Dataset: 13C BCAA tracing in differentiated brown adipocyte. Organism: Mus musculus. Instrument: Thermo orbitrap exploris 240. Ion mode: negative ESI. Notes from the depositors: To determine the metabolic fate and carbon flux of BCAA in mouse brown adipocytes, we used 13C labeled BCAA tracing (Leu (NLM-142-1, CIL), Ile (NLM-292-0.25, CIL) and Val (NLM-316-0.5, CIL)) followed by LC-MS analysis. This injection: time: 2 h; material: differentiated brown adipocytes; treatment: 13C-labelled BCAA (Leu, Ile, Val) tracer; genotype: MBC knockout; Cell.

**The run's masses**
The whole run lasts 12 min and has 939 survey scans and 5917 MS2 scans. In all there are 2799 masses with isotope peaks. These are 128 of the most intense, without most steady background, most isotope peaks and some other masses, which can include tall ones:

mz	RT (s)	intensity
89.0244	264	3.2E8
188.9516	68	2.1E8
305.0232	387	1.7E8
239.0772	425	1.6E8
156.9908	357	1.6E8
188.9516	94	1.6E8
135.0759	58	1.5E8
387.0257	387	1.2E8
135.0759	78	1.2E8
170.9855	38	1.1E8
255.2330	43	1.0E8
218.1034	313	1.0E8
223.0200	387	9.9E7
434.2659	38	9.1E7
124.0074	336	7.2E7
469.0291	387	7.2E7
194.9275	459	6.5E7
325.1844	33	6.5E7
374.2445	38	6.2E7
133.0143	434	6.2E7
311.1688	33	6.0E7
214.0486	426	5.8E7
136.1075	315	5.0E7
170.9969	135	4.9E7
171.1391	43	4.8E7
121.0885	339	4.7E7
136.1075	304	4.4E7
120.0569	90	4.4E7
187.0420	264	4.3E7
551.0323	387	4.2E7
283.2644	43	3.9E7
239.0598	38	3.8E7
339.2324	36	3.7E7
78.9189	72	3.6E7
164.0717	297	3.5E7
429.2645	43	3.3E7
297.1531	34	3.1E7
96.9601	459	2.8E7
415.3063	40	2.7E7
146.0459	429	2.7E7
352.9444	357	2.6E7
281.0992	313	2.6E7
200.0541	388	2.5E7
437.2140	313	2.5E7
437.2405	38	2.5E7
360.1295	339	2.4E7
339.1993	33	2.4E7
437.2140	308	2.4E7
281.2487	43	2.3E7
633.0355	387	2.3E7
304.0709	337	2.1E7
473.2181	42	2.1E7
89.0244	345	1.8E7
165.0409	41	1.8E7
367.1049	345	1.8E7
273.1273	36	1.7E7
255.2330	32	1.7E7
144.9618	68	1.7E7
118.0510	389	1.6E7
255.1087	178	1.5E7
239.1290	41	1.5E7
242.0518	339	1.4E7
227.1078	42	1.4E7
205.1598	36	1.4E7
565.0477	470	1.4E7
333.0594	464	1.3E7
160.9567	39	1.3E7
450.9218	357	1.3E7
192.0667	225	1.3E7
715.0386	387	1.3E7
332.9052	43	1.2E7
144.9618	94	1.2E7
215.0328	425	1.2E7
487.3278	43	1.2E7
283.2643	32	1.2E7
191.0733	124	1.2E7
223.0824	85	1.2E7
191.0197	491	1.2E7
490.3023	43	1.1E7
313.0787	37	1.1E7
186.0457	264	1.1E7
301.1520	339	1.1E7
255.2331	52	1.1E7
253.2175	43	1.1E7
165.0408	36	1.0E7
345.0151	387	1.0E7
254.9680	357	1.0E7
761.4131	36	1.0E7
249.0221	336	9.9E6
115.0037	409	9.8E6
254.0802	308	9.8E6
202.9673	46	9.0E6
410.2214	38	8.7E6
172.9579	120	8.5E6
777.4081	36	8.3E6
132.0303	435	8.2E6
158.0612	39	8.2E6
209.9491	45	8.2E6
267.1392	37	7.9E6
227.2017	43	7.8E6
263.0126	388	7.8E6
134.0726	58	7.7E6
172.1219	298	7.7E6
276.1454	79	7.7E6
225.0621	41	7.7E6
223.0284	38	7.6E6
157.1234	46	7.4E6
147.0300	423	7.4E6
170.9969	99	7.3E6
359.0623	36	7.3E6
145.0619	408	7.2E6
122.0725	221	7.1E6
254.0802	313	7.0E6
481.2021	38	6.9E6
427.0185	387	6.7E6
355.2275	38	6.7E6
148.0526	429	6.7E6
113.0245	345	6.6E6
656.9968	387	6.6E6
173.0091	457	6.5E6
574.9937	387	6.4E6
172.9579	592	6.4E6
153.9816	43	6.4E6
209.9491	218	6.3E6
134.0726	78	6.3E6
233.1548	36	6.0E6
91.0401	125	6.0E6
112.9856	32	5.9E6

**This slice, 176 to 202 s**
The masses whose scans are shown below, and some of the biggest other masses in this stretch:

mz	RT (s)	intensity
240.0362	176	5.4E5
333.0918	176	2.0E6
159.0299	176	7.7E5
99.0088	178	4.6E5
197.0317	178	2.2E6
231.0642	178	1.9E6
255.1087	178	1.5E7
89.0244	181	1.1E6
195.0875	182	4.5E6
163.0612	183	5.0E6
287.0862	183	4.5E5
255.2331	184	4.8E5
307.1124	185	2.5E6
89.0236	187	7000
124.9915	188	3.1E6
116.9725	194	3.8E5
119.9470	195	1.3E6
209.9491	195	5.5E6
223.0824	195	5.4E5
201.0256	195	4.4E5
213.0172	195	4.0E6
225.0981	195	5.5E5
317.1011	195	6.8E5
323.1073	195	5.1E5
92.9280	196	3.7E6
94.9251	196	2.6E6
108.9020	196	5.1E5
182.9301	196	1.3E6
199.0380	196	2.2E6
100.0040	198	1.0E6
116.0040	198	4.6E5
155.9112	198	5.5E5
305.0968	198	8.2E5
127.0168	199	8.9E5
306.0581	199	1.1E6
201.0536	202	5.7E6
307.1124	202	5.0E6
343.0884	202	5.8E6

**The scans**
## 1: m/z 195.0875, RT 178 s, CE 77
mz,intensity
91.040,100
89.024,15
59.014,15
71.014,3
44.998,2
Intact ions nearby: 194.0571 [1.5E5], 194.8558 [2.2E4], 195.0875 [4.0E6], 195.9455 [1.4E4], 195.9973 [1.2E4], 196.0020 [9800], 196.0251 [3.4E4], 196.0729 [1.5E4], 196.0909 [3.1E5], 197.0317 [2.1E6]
The ion is C7H15O6-.
Ranked candidates for C7H16O6 [M-H]-: 3-(2,3-dihydroxypropoxymethoxy)propane-1,2-diol, OCC(O)COCOCC(O)CO 20% | 2-(1,3-dihydroxypropan-2-yloxymethoxy)propane-1,3-diol, OCC(CO)OCOC(CO)CO 5% | other 75%
Peak assignments: 91.040: C3H7O3- | 89.024: C3H5O3- | 59.014: C2H3O2-

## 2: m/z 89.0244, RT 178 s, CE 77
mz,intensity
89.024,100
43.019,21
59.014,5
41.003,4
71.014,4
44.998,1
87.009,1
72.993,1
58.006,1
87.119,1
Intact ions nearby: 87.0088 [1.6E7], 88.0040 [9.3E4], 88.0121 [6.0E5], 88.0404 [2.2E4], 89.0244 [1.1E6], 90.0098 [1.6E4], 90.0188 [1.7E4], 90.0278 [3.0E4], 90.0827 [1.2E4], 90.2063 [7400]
The ion is C3H5O3-. Possibly formed in the source.
Peak assignments: 89.024: precursor | 71.014: C3H3O2- | 59.014: C2H3O2- | 44.998: CHO2- | 43.019: C2H3O- | 41.003: C2HO-

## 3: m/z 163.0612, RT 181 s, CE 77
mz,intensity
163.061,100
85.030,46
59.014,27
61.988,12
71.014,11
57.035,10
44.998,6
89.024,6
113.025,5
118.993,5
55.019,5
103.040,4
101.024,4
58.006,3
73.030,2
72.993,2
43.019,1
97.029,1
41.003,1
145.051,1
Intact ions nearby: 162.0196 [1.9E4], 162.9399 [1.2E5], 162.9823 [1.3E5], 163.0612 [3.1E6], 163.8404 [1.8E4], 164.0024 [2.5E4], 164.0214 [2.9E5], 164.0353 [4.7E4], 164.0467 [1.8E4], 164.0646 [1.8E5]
The ion is C6H11O5-.
Peak assignments: 163.061: precursor | 113.025: C5H5O3- | 103.040: C4H7O3- | 101.024: C4H5O3- | 89.024: C3H5O3- | 85.030: C4H5O2- | 73.030: C3H5O2- | 72.993: C2HO3- | 71.014: C3H3O2- | 59.014: C2H3O2- | 57.035: C3H5O- | 55.019: C3H3O- | 44.998: CHO2-

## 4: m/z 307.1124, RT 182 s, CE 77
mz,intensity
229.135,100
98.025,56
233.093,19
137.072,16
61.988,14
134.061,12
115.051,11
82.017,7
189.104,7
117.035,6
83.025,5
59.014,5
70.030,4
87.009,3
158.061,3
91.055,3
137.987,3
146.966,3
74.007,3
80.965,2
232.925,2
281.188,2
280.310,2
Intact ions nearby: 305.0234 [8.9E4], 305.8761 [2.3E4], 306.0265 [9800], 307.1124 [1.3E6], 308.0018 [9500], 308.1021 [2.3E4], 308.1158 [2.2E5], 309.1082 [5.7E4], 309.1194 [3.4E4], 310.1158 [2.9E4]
The ion is C15H19N2O3S-. Class: Carboxylic acids and derivatives.
Peak assignments: 233.093: C12H13N2O3- | 229.135: C14H17N2O- | 189.104: C11H13N2O- | 137.072: C7H9N2O- | 134.061: C8H8NO- | 117.035: C8H5O- | 115.051: C4H7N2O2- | 98.025: C4H4NO2- | 83.025: C3H3N2O- | 59.014: C2H3O2-

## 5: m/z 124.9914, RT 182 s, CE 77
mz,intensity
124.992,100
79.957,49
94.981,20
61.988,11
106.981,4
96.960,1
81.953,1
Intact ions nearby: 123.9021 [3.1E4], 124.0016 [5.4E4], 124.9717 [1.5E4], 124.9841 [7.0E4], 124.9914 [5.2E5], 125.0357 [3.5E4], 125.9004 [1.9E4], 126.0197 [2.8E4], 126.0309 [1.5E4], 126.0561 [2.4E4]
The ion is C2H5O4S-. Class: Organic sulfonic acids and derivatives.
Peak assignments: 124.992: precursor | 106.981: C2H3O3S- | 94.981: CH3O3S-

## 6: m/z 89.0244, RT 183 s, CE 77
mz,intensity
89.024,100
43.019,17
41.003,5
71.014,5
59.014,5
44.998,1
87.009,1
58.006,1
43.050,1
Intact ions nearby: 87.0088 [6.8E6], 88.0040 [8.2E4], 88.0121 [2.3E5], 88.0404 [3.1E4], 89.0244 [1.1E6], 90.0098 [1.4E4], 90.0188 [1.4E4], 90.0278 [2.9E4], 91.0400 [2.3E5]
The ion is C3H5O3-. Possibly formed in the source.
Peak assignments: 89.024: precursor | 71.014: C3H3O2- | 59.014: C2H3O2- | 44.998: CHO2- | 43.019: C2H3O- | 41.003: C2HO-

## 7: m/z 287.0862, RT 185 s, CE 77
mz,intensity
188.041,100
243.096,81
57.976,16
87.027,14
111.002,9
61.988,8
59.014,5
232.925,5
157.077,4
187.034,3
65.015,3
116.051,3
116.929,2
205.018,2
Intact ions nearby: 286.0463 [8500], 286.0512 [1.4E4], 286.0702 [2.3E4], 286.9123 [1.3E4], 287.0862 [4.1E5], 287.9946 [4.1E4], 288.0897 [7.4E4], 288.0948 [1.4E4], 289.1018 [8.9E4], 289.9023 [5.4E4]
C15H15N2O2S-; most likely C15H16N2O2S as [M-H]-. No structure assigned.
Peak assignments: 243.096: C14H15N2S- | 188.041: C10H8N2S-• | 111.002: C4H3N2S- | 87.027: C4H7S- | 59.014: C2H3O2- | 57.976: CNS-

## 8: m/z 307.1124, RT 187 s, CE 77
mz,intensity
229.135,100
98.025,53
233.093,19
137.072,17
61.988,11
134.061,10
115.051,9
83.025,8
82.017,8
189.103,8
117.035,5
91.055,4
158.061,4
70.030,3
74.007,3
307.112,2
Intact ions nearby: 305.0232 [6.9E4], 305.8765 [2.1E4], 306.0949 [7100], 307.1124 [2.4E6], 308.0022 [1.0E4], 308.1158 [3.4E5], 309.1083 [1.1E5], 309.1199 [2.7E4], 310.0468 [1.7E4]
The ion is C15H19N2O3S-. Class: Carboxylic acids and derivatives.
Peak assignments: 307.112: precursor | 233.093: C12H13N2O3- | 229.135: C14H17N2O- | 189.103: C11H13N2O- | 137.072: C7H9N2O- | 134.061: C8H8NO- | 117.035: C8H5O- | 115.051: C4H7N2O2- | 98.025: C4H4NO2- | 91.055: C7H7- | 83.025: C3H3N2O-

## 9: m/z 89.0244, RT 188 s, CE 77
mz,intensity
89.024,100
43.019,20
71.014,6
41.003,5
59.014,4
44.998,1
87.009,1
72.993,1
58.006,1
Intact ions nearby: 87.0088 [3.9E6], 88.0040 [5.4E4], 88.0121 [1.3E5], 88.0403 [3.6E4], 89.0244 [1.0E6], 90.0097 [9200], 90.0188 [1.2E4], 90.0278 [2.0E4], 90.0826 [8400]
The ion is C3H5O3-. Possibly formed in the source.
Peak assignments: 89.024: precursor | 71.014: C3H3O2- | 59.014: C2H3O2- | 44.998: CHO2- | 43.019: C2H3O- | 41.003: C2HO-

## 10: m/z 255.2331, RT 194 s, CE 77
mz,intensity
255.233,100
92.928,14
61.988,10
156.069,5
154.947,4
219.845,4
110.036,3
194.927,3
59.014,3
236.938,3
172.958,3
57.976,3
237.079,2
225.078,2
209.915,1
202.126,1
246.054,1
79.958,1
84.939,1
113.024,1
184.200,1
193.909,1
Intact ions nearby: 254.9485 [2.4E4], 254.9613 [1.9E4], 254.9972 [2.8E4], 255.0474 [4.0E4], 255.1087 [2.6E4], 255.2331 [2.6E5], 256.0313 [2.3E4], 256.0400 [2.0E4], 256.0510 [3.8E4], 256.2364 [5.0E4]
Tentative composition C16H31O2-.

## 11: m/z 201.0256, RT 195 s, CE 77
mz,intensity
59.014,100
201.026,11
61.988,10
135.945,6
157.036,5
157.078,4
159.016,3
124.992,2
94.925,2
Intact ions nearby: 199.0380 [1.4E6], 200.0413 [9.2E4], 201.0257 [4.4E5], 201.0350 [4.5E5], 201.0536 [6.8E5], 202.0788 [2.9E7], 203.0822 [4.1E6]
Ranked ion formulas (unconfirmed): C5H13O4S2- 0.11. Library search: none. The spectrum may be mixed.

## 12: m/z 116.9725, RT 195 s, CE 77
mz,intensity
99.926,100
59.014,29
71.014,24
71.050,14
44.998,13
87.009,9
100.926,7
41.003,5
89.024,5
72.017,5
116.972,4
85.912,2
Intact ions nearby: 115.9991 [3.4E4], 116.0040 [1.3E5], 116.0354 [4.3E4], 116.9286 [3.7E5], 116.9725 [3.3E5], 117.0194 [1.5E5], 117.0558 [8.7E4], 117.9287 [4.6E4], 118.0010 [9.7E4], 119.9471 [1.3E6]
No confident formula. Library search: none. The spectrum may be mixed.

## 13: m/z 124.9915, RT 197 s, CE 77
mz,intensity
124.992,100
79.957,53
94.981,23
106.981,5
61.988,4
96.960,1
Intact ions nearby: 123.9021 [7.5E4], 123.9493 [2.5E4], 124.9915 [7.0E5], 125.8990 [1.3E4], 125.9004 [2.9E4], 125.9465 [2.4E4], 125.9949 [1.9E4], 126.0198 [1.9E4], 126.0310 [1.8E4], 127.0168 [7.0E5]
[M-H]- of C2H6O4S, probably Isethionic acid, O=S(=O)(O)CCO. Class: Organic sulfonic acids and derivatives.
Ranked candidates for C2H6O4S [M-H]-: Isethionic acid, O=S(=O)(O)CCO 89% | other 11%
Peak assignments: 124.992: precursor | 106.981: C2H3O3S- | 94.981: CH3O3S-

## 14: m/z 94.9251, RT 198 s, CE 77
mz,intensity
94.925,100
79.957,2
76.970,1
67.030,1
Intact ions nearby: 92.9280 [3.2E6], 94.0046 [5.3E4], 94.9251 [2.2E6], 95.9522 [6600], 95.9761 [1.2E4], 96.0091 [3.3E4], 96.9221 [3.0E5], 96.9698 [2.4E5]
Likely inorganic or metal-containing ion. A better scan would help confirm this.

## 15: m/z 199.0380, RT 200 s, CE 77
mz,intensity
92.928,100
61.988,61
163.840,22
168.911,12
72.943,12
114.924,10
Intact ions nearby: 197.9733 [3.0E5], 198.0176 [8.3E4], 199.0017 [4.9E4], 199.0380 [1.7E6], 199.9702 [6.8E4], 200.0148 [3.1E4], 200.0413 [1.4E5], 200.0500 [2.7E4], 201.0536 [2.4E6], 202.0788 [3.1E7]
Likely inorganic or metal-containing ion.

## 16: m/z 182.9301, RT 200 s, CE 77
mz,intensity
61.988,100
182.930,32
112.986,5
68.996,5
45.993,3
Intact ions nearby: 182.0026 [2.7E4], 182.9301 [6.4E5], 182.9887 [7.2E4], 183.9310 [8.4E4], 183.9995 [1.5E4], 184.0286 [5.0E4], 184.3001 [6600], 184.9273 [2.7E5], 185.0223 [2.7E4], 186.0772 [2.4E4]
Likely inorganic or metal-containing ion.

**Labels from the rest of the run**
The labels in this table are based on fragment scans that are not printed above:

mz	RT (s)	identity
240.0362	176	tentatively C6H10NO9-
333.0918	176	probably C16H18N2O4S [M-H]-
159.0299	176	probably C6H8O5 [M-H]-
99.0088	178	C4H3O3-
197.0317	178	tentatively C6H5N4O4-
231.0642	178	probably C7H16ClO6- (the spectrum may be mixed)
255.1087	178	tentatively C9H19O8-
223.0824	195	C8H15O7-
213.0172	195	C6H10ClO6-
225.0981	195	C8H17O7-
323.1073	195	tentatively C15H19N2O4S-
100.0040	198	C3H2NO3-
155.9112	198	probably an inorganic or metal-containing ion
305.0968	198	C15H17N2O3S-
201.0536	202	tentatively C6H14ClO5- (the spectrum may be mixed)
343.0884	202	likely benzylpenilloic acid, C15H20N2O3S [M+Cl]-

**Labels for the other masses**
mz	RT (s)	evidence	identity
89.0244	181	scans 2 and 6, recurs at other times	C3H5O3- (perhaps background, or a peak's tail)
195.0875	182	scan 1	C7H15O6-
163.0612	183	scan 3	C6H11O5-
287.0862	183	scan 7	probably C15H16N2O2S [M-H]-
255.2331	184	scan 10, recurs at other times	tentatively C16H31O2- (perhaps background, or a peak's tail)
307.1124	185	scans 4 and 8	C15H19N2O3S-
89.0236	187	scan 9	C3H5O3-
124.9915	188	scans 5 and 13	likely Isethionic acid, C2H6O4S [M-H]-
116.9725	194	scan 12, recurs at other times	unknown (perhaps background, or a peak's tail)
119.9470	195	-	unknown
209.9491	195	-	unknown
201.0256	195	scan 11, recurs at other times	unknown (perhaps background, or a peak's tail)
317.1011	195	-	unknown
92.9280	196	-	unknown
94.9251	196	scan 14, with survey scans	probably an isotope peak of 92.9280
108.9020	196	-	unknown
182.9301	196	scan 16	probably an inorganic or metal-containing ion
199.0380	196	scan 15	probably an inorganic or metal-containing ion
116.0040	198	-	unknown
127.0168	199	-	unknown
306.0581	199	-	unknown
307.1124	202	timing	probably [M-H]- of the molecule that gives 343.0884 (likely benzylpenilloic acid)

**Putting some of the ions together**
- At 202 s, 2 masses probably come from one molecule, likely benzylpenilloic acid (C15H20N2O3S): 343.0884 [M+Cl]- and 307.1124 [M-H]-.